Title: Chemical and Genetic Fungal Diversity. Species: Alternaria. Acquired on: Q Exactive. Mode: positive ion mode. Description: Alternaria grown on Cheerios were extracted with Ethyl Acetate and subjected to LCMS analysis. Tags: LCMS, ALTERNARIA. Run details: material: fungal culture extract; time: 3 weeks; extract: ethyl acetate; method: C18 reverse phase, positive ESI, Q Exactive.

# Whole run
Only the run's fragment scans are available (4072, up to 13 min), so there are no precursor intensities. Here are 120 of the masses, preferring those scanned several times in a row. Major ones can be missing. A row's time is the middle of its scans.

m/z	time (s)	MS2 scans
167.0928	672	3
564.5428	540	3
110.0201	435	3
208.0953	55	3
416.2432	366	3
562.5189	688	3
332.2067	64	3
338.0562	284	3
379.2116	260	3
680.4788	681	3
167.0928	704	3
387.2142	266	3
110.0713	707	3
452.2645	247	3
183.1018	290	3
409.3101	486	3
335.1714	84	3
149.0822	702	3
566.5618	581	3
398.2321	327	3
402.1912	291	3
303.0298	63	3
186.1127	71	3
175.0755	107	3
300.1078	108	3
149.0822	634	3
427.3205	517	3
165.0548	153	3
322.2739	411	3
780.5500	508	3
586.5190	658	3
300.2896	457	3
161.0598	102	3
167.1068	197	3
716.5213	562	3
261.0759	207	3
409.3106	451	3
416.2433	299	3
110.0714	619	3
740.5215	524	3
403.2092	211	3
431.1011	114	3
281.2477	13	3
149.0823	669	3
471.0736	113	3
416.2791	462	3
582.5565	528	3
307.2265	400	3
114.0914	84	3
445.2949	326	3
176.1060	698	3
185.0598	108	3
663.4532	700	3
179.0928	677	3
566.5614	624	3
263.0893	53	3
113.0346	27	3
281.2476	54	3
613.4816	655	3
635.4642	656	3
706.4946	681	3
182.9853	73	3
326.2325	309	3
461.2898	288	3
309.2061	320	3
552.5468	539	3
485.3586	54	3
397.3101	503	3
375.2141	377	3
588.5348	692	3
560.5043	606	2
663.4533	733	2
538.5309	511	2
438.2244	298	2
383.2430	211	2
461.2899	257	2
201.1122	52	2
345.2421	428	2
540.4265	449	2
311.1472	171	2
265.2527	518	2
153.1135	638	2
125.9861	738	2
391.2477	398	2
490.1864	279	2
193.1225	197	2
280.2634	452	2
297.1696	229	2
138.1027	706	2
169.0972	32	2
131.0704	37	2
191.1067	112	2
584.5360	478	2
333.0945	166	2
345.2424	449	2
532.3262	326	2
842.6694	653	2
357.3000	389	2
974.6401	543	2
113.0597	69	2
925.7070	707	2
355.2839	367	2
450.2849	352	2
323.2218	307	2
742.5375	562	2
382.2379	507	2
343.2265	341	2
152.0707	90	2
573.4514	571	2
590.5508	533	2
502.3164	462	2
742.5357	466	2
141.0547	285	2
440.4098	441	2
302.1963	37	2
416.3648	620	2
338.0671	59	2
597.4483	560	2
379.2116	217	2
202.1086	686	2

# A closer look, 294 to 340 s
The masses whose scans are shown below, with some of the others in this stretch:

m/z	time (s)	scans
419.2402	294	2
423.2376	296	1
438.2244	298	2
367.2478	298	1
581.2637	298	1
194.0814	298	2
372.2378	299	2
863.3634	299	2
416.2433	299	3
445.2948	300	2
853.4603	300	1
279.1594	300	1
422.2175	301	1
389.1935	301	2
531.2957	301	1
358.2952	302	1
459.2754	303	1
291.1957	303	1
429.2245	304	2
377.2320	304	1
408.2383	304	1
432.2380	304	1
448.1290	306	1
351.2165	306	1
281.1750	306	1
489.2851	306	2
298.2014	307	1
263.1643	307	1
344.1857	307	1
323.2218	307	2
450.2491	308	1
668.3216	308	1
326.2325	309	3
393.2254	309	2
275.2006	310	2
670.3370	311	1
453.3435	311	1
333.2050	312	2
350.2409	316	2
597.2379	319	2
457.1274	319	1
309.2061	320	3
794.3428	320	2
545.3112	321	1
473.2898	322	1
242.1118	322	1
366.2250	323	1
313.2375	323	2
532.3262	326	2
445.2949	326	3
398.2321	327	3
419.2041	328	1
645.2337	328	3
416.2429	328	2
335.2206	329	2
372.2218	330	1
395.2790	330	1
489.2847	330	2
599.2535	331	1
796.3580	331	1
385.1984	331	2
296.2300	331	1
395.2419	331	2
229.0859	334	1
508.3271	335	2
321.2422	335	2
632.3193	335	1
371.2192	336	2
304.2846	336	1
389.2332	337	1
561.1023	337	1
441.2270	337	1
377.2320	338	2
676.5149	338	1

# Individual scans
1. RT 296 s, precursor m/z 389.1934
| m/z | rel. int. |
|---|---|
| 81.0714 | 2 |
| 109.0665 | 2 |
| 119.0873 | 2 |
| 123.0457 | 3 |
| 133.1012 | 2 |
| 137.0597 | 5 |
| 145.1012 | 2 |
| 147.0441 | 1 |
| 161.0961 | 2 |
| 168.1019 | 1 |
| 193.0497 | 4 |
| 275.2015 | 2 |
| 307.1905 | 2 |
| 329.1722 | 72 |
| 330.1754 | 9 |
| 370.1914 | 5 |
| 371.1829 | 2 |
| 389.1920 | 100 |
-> C20H30NaO6+; most likely C20H30O6 as [M+Na]+. No structure assigned. (p = 0.95).
Annotated peaks:
389.1920 C20H30NaO6+ (precursor)
329.1722 C18H26NaO4+ (loss of C2H4O2)
193.0497 C10H9O4+
137.0597 C8H9O2+

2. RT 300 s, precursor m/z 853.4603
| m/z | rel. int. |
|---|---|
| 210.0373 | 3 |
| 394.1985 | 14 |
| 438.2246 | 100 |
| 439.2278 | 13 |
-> Ion formula probably C48H66N2NaO10+. Another ion of the same compound would help confirm this. (p = 0.80).
Annotated peaks:
438.2246 C24H33NNaO5+
394.1985 C22H29NNaO4+

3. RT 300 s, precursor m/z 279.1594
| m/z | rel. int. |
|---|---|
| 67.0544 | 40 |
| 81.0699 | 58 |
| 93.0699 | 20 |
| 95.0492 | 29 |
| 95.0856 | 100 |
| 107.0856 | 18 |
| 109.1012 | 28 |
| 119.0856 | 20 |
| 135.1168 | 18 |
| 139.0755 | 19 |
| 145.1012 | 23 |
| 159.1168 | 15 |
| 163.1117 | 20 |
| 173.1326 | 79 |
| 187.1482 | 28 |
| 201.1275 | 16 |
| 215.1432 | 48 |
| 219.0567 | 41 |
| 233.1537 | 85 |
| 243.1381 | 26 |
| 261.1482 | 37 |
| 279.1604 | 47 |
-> The ion is C16H23O4+. (p = 1.00).
Annotated peaks:
279.1604 C16H23O4+ (precursor)
261.1482 C16H21O3+ (loss of H2O)
243.1381 C16H19O2+ (loss of 2 H2O)
233.1537 C15H21O2+ (loss of CH2O2)
215.1432 C15H19O+ (loss of CH2O2 + H2O)
201.1275 C14H17O+ (loss of C2H6O3)
187.1482 C14H19+ (loss of C2H4O4)
173.1326 C13H17+
163.1117 C11H15O+
159.1168 C12H15+
145.1012 C11H13+
139.0755 C8H11O2+
135.1168 C10H15+
119.0856 C9H11+
109.1012 C8H13+
107.0856 C8H11+
95.0856 C7H11+
95.0492 C6H7O+
93.0699 C7H9+
81.0699 C6H9+
67.0544 C5H7+

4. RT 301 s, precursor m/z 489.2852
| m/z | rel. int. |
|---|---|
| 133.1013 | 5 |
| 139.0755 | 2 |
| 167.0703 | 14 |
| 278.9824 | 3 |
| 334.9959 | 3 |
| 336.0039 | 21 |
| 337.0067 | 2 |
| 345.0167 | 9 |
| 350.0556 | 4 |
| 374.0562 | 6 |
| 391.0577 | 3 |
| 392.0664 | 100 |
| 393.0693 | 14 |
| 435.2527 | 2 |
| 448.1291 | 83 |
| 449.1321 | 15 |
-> The ion is C28H41O7+. A better scan would help confirm this. Some main peaks are unassigned, so the spectrum may be mixed.

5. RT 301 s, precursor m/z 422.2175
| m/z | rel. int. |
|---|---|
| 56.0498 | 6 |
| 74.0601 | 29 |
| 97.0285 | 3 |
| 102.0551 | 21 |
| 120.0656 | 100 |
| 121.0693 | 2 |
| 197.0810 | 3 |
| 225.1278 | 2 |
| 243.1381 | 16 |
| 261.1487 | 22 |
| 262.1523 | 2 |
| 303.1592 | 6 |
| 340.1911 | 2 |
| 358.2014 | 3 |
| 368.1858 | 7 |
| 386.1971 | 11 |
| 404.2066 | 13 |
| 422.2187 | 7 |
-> C22H32NO7+; most likely C22H31NO7 as [M+H]+. No structure assigned. (p = 0.89). Likely class: Carboxylic acids and derivatives.
Annotated peaks:
422.2187 C22H32NO7+ (precursor)
404.2066 C22H30NO6+ (loss of H2O)
386.1971 C22H28NO5+ (loss of 2 H2O)
368.1858 C22H26NO4+ (loss of 3 H2O)
303.1592 C18H23O4+
261.1487 C16H21O3+
243.1381 C16H19O2+
120.0656 C4H10NO3+
102.0551 C4H8NO2+
74.0601 C3H8NO+
56.0498 C3H6N+

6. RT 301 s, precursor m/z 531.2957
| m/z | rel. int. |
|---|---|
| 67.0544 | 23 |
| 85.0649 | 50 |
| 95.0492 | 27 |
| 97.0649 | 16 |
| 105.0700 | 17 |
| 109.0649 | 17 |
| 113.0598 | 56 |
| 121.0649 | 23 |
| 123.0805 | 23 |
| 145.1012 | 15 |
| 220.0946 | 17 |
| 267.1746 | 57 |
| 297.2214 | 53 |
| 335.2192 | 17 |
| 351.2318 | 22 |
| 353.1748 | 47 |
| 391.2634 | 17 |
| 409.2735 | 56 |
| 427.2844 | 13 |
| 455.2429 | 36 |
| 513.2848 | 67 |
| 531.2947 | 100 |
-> The ion is C30H43O8+. (p = 0.98).
Annotated peaks:
531.2947 C30H43O8+ (precursor)
513.2848 C30H41O7+ (loss of H2O)
455.2429 C27H35O6+ (loss of C3H8O2)
427.2844 C27H39O4+
409.2735 C27H37O3+
391.2634 C27H35O2+
353.1748 C22H25O4+
351.2318 C24H31O2+
297.2214 C21H29O+
267.1746 C19H23O+
145.1012 C11H13+
123.0805 C8H11O+
121.0649 C8H9O+
113.0598 C6H9O2+
109.0649 C7H9O+
105.0700 C8H9+
97.0649 C6H9O+
95.0492 C6H7O+
85.0649 C5H9O+
67.0544 C5H7+

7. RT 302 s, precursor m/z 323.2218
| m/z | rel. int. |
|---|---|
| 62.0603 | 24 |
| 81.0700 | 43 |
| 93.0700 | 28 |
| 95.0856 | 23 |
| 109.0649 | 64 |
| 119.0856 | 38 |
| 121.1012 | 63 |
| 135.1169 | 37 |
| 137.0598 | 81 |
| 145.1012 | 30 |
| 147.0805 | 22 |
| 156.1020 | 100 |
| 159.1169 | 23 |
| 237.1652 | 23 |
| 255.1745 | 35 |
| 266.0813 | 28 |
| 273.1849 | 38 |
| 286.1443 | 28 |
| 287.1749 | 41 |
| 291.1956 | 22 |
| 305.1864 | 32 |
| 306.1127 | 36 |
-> Ion formula probably C19H31O4+. (p = 0.56).
Annotated peaks:
291.1956 C18H27O3+ (loss of CH4O)
273.1849 C18H25O2+
255.1745 C18H23O+
159.1169 C12H15+
147.0805 C10H11O+
145.1012 C11H13+
137.0598 C8H9O2+
135.1169 C10H15+
119.0856 C9H11+
109.0649 C7H9O+
95.0856 C7H11+
93.0700 C7H9+
81.0700 C6H9+

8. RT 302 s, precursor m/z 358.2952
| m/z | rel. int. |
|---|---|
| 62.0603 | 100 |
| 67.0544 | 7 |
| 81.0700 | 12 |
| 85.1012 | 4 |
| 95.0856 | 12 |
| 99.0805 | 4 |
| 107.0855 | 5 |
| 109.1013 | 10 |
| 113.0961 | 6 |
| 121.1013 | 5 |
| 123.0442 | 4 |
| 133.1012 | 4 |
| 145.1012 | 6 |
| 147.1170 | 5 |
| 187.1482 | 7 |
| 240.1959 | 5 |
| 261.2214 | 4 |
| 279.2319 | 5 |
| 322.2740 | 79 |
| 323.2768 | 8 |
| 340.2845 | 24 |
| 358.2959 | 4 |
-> The ion is C20H40NO4+. (p = 0.99).
Annotated peaks:
358.2959 C20H40NO4+ (precursor)
340.2845 C20H38NO3+ (loss of H2O)
322.2740 C20H36NO2+ (loss of 2 H2O)
279.2319 C18H31O2+
261.2214 C18H29O+
240.1959 C14H26NO2+
187.1482 C14H19+
147.1170 C11H15+
145.1012 C11H13+
133.1012 C10H13+
123.0442 C7H7O2+
113.0961 C7H13O+
109.1013 C8H13+
107.0855 C8H11+
99.0805 C6H11O+
95.0856 C7H11+
85.1012 C6H13+
81.0700 C6H9+
67.0544 C5H7+
62.0603 C2H8NO+

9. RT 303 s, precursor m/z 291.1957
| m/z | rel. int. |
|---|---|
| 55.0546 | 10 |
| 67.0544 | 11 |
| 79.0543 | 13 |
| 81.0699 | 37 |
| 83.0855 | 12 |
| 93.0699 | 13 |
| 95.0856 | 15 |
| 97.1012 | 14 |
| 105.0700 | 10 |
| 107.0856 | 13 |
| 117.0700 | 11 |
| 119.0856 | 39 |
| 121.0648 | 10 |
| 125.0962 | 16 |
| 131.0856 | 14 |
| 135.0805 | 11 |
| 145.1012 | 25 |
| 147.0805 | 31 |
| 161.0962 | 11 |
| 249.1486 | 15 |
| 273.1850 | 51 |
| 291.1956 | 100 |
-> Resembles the [M+H-2H2O]+ spectrum of FA 18:2;O3 (m/z 293.2111); the precursor differs by -H2. 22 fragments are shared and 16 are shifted. Ion formula C18H27O3+. The formula is firmer than the structure.
Annotated peaks:
291.1956 C18H27O3+ (precursor)
273.1850 C18H25O2+ (loss of H2O)
161.0962 C11H13O+
147.0805 C10H11O+
145.1012 C11H13+
135.0805 C9H11O+
131.0856 C10H11+
125.0962 C8H13O+
121.0648 C8H9O+
119.0856 C9H11+
117.0700 C9H9+
107.0856 C8H11+
105.0700 C8H9+
97.1012 C7H13+
95.0856 C7H11+
93.0699 C7H9+
83.0855 C6H11+
81.0699 C6H9+
79.0543 C6H7+
67.0544 C5H7+
55.0546 C4H7+

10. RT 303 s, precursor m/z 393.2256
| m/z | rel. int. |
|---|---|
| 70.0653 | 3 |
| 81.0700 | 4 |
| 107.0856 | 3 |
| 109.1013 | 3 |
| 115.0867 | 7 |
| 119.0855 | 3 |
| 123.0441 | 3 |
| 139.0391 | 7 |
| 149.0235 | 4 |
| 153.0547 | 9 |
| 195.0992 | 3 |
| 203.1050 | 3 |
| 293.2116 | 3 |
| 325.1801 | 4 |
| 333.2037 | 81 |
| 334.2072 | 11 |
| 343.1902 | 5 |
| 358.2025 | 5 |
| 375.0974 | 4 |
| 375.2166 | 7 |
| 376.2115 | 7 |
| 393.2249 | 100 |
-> Ion formula probably C20H34NaO6+. (p = 0.72).
Annotated peaks:
393.2249 C20H34NaO6+ (precursor)
333.2037 C18H30NaO4+ (loss of C2H4O2)
203.1050 C11H16NaO2+
195.0992 C9H16NaO3+
153.0547 C8H9O3+
149.0235 C8H5O3+
139.0391 C7H7O3+
123.0441 C7H7O2+
119.0855 C9H11+
81.0700 C6H9+

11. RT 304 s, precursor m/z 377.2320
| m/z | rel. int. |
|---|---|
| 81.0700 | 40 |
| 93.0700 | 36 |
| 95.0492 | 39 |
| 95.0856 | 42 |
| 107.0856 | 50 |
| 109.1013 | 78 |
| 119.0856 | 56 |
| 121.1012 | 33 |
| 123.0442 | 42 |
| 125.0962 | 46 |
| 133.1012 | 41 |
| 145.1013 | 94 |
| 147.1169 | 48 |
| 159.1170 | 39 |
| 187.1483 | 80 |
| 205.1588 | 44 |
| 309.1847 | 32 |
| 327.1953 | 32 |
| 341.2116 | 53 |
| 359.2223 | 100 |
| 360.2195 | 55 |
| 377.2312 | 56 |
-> The ion is C22H33O5+. (p = 1.00).
Annotated peaks:
377.2312 C22H33O5+ (precursor)
359.2223 C22H31O4+ (loss of H2O)
341.2116 C22H29O3+ (loss of 2 H2O)
327.1953 C21H27O3+
309.1847 C21H25O2+
205.1588 C14H21O+
187.1483 C14H19+
159.1170 C12H15+
147.1169 C11H15+
145.1013 C11H13+
133.1012 C10H13+
125.0962 C8H13O+
123.0442 C7H7O2+
119.0856 C9H11+
109.1013 C8H13+
107.0856 C8H11+
95.0856 C7H11+
95.0492 C6H7O+
93.0700 C7H9+
81.0700 C6H9+

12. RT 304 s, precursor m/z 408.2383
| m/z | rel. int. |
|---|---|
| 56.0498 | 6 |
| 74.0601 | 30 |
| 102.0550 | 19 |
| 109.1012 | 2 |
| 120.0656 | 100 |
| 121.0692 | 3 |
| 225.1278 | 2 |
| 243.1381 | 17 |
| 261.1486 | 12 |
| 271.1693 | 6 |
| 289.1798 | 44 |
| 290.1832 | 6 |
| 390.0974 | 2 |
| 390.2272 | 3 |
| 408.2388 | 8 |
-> C22H34NO6+; most likely C22H33NO6 as [M+H]+. No structure assigned. (p = 0.94).
Annotated peaks:
408.2388 C22H34NO6+ (precursor)
289.1798 C18H25O3+
271.1693 C18H23O2+
261.1486 C16H21O3+
243.1381 C16H19O2+
120.0656 C4H10NO3+
102.0550 C4H8NO2+
74.0601 C3H8NO+
56.0498 C3H6N+

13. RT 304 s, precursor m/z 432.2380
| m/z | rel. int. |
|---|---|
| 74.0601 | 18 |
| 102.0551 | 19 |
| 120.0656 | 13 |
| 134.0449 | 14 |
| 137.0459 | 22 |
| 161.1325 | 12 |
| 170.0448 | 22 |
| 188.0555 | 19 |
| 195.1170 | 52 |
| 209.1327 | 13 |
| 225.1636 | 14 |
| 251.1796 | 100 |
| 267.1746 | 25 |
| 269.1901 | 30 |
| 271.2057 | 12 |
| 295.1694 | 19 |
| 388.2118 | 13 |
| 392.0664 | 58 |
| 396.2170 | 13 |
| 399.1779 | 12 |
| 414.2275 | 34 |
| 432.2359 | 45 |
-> C24H34NO6+; most likely C24H33NO6 as [M+H]+. No structure assigned. A better scan would help confirm this. (p = 0.86).
Annotated peaks:
432.2359 C24H34NO6+ (precursor)
414.2275 C24H32NO5+ (loss of H2O)
396.2170 C24H30NO4+ (loss of 2 H2O)
388.2118 C22H30NO5+ (loss of C2H4O)
295.1694 C20H23O2+
271.2057 C19H27O+
269.1901 C19H25O+
267.1746 C19H23O+
251.1796 C19H23+
225.1636 C17H21+
209.1327 C16H17+
195.1170 C15H15+
188.0555 C7H10NO5+
170.0448 C7H8NO4+
161.1325 C12H17+
134.0449 C4H8NO4+
120.0656 C4H10NO3+
102.0551 C4H8NO2+
74.0601 C3H8NO+

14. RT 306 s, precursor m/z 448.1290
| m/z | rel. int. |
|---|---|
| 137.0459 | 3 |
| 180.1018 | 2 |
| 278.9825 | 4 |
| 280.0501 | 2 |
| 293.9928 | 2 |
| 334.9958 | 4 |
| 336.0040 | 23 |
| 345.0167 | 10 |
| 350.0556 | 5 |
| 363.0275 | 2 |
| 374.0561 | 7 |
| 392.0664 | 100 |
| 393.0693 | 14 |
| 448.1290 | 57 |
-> Likely metal adduct ion. (p = 0.50)

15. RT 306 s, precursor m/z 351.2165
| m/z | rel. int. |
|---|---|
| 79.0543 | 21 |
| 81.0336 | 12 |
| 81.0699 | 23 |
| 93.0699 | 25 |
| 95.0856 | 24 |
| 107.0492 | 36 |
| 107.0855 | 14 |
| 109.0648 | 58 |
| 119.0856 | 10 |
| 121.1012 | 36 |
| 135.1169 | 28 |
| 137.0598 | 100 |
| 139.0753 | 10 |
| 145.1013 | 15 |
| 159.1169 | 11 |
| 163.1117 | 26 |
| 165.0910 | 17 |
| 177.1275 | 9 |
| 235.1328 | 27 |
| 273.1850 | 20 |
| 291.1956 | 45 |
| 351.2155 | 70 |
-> The ion is C20H31O5+. (p = 1.00).
Annotated peaks:
351.2155 C20H31O5+ (precursor)
291.1956 C18H27O3+ (loss of C2H4O2)
273.1850 C18H25O2+ (loss of C2H6O3)
235.1328 C14H19O3+
177.1275 C12H17O+
165.0910 C10H13O2+
163.1117 C11H15O+
159.1169 C12H15+
145.1013 C11H13+
139.0753 C8H11O2+
137.0598 C8H9O2+
135.1169 C10H15+
119.0856 C9H11+
109.0648 C7H9O+
107.0855 C8H11+
107.0492 C7H7O+
95.0856 C7H11+
93.0699 C7H9+
81.0699 C6H9+
81.0336 C5H5O+
79.0543 C6H7+

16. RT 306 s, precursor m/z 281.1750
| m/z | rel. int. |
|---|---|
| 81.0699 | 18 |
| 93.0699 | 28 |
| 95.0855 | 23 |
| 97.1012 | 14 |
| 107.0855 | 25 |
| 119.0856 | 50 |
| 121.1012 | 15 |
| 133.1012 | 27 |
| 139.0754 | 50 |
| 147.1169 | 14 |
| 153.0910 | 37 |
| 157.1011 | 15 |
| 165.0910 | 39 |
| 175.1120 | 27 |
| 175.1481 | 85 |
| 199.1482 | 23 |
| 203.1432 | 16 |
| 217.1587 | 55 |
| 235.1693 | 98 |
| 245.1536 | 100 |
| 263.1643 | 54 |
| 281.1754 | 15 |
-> The ion is C16H25O4+. (p = 1.00).
Annotated peaks:
281.1754 C16H25O4+ (precursor)
263.1643 C16H23O3+ (loss of H2O)
245.1536 C16H21O2+ (loss of 2 H2O)
235.1693 C15H23O2+ (loss of CH2O2)
217.1587 C15H21O+ (loss of CH2O2 + H2O)
203.1432 C14H19O+ (loss of C2H6O3)
199.1482 C15H19+
175.1481 C13H19+
175.1120 C12H15O+
165.0910 C10H13O2+
153.0910 C9H13O2+
147.1169 C11H15+
139.0754 C8H11O2+
133.1012 C10H13+
119.0856 C9H11+
107.0855 C8H11+
97.1012 C7H13+
95.0855 C7H11+
93.0699 C7H9+
81.0699 C6H9+

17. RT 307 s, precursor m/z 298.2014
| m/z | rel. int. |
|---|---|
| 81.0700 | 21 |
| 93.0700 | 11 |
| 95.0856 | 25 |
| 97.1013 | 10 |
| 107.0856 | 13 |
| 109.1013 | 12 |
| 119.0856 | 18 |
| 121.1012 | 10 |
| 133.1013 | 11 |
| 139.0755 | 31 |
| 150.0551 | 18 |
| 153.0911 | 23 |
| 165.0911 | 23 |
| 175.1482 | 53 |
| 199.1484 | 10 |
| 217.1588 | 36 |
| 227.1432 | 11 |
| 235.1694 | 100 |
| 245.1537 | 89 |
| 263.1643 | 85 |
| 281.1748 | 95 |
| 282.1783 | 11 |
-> C16H28NO4+; most likely C16H24O4 as [M+NH4]+. No structure assigned. (p = 0.99).
Annotated peaks:
281.1748 C16H25O4+ (loss of NH3)
263.1643 C16H23O3+ (loss of H2O + NH3)
245.1537 C16H21O2+ (loss of 2 H2O + NH3)
235.1694 C15H23O2+ (loss of CH5NO2)
227.1432 C16H19O+
217.1588 C15H21O+
199.1484 C15H19+
175.1482 C13H19+
165.0911 C10H13O2+
153.0911 C9H13O2+
150.0551 C8H8NO2+
139.0755 C8H11O2+
133.1013 C10H13+
119.0856 C9H11+
109.1013 C8H13+
107.0856 C8H11+
97.1013 C7H13+
95.0856 C7H11+
93.0700 C7H9+
81.0700 C6H9+

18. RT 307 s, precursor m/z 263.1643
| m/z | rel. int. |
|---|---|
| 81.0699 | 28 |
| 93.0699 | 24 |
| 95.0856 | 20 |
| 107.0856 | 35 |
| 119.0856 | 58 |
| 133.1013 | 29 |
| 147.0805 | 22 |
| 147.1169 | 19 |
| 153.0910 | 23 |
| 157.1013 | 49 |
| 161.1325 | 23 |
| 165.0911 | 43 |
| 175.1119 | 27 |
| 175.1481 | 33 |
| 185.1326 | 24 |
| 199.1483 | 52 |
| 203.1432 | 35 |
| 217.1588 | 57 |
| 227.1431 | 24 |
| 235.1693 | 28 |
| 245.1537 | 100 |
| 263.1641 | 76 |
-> Appears at about the same time as scan 17, and the two masses fit one molecule, C16H24O4, as [M+NH4]+ there and [M+H-H2O]+ here. That would make the ion C16H23O3+.
Annotated peaks:
263.1641 C16H23O3+ (precursor)
245.1537 C16H21O2+ (loss of H2O)
235.1693 C15H23O2+ (loss of CO)
227.1431 C16H19O+ (loss of 2 H2O)
217.1588 C15H21O+ (loss of CH2O2)
203.1432 C14H19O+ (loss of C2H4O2)
199.1483 C15H19+ (loss of CH2O2 + H2O)
185.1326 C14H17+ (loss of C2H6O3)
175.1481 C13H19+ (loss of C3H4O3)
175.1119 C12H15O+ (loss of C4H8O2)
165.0911 C10H13O2+ (loss of C6H10O)
161.1325 C12H17+
157.1013 C12H13+
153.0910 C9H13O2+
147.1169 C11H15+
147.0805 C10H11O+
133.1013 C10H13+
119.0856 C9H11+
107.0856 C8H11+
95.0856 C7H11+
93.0699 C7H9+
81.0699 C6H9+

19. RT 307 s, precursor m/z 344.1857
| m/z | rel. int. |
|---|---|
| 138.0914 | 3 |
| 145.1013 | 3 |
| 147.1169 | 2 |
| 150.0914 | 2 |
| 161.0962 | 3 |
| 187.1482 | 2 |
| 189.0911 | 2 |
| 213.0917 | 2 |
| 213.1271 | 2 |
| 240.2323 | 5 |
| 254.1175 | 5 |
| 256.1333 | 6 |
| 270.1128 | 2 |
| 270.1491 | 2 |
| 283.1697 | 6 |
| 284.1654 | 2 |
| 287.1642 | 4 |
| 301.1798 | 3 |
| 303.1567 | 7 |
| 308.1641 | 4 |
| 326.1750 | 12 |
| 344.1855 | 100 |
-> The ion is C20H26NO4+. (p = 0.99).
Annotated peaks:
344.1855 C20H26NO4+ (precursor)
326.1750 C20H24NO3+ (loss of H2O)
308.1641 C20H22NO2+ (loss of 2 H2O)
301.1798 C19H25O3+ (loss of HNCO)
287.1642 C18H23O3+ (loss of C2H3NO)
284.1654 C18H22NO2+ (loss of C2H4O2)
283.1697 C19H23O2+ (loss of CH3NO2)
270.1491 C17H20NO2+ (loss of C3H6O2)
270.1128 C16H16NO3+ (loss of C4H10O)
256.1333 C16H18NO2+ (loss of C4H8O2)
254.1175 C16H16NO2+ (loss of C4H10O2)
213.1271 C15H17O+
213.0917 C14H13O2+
189.0911 C12H13O2+
187.1482 C14H19+
161.0962 C11H13O+
150.0914 C9H12NO+
147.1169 C11H15+
145.1013 C11H13+
138.0914 C8H12NO+

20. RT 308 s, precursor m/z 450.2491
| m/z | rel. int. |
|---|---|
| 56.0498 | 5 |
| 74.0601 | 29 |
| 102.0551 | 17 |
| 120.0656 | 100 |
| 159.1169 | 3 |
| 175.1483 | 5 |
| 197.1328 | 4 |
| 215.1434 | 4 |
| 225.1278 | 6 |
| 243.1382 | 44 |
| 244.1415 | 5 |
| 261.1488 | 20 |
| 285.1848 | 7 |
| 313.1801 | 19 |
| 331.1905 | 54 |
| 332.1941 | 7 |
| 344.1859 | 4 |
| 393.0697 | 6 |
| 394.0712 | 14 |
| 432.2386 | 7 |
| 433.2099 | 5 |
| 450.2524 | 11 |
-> C24H36NO7+; most likely C24H35NO7 as [M+H]+. No structure assigned. (p = 0.93).
Annotated peaks:
450.2524 C24H36NO7+ (precursor)
432.2386 C24H34NO6+ (loss of H2O)
331.1905 C20H27O4+
313.1801 C20H25O3+
285.1848 C19H25O2+
261.1488 C16H21O3+
243.1382 C16H19O2+
225.1278 C16H17O+
197.1328 C15H17+
175.1483 C13H19+
120.0656 C4H10NO3+
102.0551 C4H8NO2+
74.0601 C3H8NO+
56.0498 C3H6N+

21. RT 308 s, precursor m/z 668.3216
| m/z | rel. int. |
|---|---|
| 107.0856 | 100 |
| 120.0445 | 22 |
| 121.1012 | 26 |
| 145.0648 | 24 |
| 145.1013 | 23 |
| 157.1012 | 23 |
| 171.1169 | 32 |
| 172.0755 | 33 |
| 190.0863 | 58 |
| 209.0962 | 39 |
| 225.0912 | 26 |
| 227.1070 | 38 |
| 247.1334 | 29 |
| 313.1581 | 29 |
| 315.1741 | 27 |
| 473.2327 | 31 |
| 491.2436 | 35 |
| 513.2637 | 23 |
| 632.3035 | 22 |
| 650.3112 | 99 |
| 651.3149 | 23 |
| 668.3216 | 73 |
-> Neutral losses: H2O to 650.3112. Candidate ion formulas, none certain: C40H46NO8+, score 0.87. The first would be C40H45NO8 as [M+H]+. Assuming C40H46NO8+: assigned product ions: 650.3112 C40H44NO7+, 513.2637 C33H37O5+, 491.2436 C30H35O6+, 473.2327 C30H33O5+, 315.1741 C23H23O+, 313.1581 C23H21O+, 247.1334 C15H19O3+, 227.1070 C15H15O2+, 225.0912 C15H13O2+, 209.0962 C15H13O+, 190.0863 C11H12NO2+, 172.0755 C11H10NO+, 171.1169 C13H15+, 157.1012 C12H13+, 145.1013 C11H13+, 145.0648 C10H9O+, 120.0445 C7H6NO+, 107.0856 C8H11+. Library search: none.

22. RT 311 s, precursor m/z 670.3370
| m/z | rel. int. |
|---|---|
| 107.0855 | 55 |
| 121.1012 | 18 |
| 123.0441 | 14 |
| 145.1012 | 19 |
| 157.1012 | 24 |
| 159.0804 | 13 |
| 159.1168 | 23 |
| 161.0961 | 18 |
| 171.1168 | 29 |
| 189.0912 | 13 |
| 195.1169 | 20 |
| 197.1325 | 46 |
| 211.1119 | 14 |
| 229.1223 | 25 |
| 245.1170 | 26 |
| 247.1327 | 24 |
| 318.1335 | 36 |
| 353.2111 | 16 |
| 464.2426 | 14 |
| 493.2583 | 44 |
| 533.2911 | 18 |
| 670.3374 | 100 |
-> Candidate ion formulas, none certain: C40H48NO8+, score 0.51. The first would be C40H47NO8 as [M+H]+. Assuming C40H48NO8+: peaks explained: 533.2911 C33H41O6+, 493.2583 C30H37O6+, 464.2426 C28H34NO5+, 353.2111 C23H29O3+, 318.1335 C17H20NO5+, 247.1327 C15H19O3+, 245.1170 C15H17O3+, 229.1223 C15H17O2+, 211.1119 C15H15O+, 197.1325 C15H17+, 195.1169 C15H15+, 189.0912 C12H13O2+, 171.1168 C13H15+, 161.0961 C11H13O+, 159.1168 C12H15+, 159.0804 C11H11O+, 157.1012 C12H13+, 145.1012 C11H13+, 123.0441 C7H7O2+, 107.0855 C8H11+. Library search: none.

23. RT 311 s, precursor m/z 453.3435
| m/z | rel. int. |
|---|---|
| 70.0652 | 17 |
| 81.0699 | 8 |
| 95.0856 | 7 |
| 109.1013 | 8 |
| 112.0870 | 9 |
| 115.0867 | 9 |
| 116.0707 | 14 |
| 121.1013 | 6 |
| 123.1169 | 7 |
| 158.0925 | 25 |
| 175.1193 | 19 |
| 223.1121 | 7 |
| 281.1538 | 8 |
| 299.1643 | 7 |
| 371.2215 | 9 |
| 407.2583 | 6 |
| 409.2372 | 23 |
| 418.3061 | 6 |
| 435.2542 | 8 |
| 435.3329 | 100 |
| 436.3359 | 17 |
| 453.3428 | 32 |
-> C24H45N4O4+; most likely C24H44N4O4 as [M+H]+. No structure assigned. (p = 0.92).
Annotated peaks:
453.3428 C24H45N4O4+ (precursor)
435.3329 C24H43N4O3+ (loss of H2O)
418.3061 C24H40N3O3+ (loss of H2O + NH3)
223.1121 C16H15O+
175.1193 C6H15N4O2+
158.0925 C6H12N3O2+
123.1169 C9H15+
116.0707 C5H10NO2+
115.0867 C5H11N2O+
112.0870 C5H10N3+
109.1013 C8H13+
95.0856 C7H11+
81.0699 C6H9+
70.0652 C4H8N+

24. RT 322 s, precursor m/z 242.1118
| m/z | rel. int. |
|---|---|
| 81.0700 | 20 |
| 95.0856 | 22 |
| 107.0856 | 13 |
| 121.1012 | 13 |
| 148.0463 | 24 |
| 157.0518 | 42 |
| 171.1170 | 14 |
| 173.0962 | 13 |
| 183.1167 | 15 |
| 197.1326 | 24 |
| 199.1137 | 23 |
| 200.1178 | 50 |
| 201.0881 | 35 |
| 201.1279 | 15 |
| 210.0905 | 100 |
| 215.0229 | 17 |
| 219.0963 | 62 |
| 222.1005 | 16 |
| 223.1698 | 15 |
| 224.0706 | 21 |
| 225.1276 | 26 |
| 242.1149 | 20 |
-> Fragments with one fitting formula: 171.1170 C13H15+, 81.0700 C6H9+. Formula: undetermined. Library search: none.

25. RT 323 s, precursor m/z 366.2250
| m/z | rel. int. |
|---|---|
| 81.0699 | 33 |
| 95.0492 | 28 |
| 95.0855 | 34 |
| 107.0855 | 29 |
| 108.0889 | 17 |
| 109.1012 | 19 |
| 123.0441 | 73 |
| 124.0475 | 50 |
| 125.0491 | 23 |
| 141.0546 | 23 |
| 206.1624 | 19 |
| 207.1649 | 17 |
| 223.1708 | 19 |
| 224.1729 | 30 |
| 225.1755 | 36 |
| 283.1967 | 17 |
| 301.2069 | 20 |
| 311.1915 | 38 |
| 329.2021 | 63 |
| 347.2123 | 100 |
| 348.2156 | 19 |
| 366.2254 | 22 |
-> Fragments with one fitting formula: 141.0546 C7H9O3+, 123.0441 C7H7O2+, 109.1012 C8H13+, 107.0855 C8H11+, 95.0855 C7H11+, 95.0492 C6H7O+, 81.0699 C6H9+. Formula: undetermined. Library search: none.

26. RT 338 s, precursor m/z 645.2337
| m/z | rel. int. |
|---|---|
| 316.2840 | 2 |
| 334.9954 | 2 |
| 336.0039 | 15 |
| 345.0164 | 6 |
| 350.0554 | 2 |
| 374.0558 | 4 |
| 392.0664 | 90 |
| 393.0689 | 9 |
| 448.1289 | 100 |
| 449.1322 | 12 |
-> Ion formula probably C33H39O13+. The selected precursor is its M+2 isotope peak.

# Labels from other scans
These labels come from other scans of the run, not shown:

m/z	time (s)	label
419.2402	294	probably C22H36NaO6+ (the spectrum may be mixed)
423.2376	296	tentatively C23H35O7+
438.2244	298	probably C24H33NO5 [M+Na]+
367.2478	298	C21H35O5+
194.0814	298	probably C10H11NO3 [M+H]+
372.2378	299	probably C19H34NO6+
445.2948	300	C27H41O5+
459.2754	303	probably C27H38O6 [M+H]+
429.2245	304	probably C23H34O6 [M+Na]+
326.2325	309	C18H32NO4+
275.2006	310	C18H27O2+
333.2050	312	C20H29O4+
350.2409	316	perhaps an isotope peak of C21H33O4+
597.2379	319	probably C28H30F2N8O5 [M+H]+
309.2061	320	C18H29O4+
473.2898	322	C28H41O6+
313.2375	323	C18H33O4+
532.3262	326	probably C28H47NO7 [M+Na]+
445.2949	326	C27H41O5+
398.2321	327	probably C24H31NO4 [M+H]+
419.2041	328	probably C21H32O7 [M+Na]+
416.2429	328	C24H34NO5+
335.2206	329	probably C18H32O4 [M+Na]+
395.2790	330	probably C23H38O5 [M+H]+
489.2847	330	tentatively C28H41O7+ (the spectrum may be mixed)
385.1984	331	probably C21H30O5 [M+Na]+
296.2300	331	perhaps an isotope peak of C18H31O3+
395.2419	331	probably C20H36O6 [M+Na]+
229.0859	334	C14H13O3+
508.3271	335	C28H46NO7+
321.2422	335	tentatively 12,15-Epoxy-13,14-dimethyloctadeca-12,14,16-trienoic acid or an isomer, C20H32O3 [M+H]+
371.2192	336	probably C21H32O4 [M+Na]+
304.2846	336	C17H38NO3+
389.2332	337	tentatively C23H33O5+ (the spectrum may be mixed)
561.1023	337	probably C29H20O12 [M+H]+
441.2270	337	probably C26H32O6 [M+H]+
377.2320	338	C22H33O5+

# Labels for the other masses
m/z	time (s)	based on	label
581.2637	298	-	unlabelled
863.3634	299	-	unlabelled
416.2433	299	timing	probably [M+H]+ of the molecule that gives 438.2244 (C24H33NO5)
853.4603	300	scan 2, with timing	probably [2M+Na]+ of the molecule that gives 438.2244 (C24H33NO5)
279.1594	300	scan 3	C16H23O4+
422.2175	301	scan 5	probably C22H31NO7 [M+H]+
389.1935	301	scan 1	probably C20H30O6 [M+Na]+
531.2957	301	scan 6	C30H43O8+
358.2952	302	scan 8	C20H40NO4+
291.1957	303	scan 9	C18H27O3+
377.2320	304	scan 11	C22H33O5+
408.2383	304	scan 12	probably C22H33NO6 [M+H]+
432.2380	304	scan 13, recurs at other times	probably C24H33NO6 [M+H]+ (perhaps background, or a peak's tail)
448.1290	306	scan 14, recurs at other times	probably a metal adduct ion (perhaps background, or a peak's tail)
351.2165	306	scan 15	C20H31O5+
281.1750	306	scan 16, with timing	probably [M+H]+ of the molecule that gives 298.2014 (C16H24O4)
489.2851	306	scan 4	probably C28H41O7+ (the spectrum may be mixed)
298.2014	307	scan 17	probably C16H24O4 [M+NH4]+
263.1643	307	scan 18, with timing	probably [M+H-H2O]+ of the molecule that gives 298.2014 (C16H24O4)
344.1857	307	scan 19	C20H26NO4+
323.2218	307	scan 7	tentatively C19H31O4+
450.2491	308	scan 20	probably C24H35NO7 [M+H]+
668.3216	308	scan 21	unlabelled
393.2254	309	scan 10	tentatively C20H34NaO6+
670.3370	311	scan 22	unlabelled
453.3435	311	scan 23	probably C24H44N4O4 [M+H]+
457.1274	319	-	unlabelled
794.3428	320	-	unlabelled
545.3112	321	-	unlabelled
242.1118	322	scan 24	unlabelled
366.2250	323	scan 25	unlabelled
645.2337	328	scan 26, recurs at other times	perhaps an isotope peak of C33H39O13+ (perhaps background, or a peak's tail)
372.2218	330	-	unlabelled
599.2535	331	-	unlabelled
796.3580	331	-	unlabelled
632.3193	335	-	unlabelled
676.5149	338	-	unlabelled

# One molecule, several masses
- At 298 s, 3 masses probably come from one molecule, C24H33NO5: 438.2244 [M+Na]+, 416.2433 [M+H]+ and 853.4603 [2M+Na]+.
- At 307 s, 3 masses probably come from one molecule, C16H24O4: 298.2014 [M+NH4]+, 281.1750 [M+H]+ and 263.1643 [M+H-H2O]+.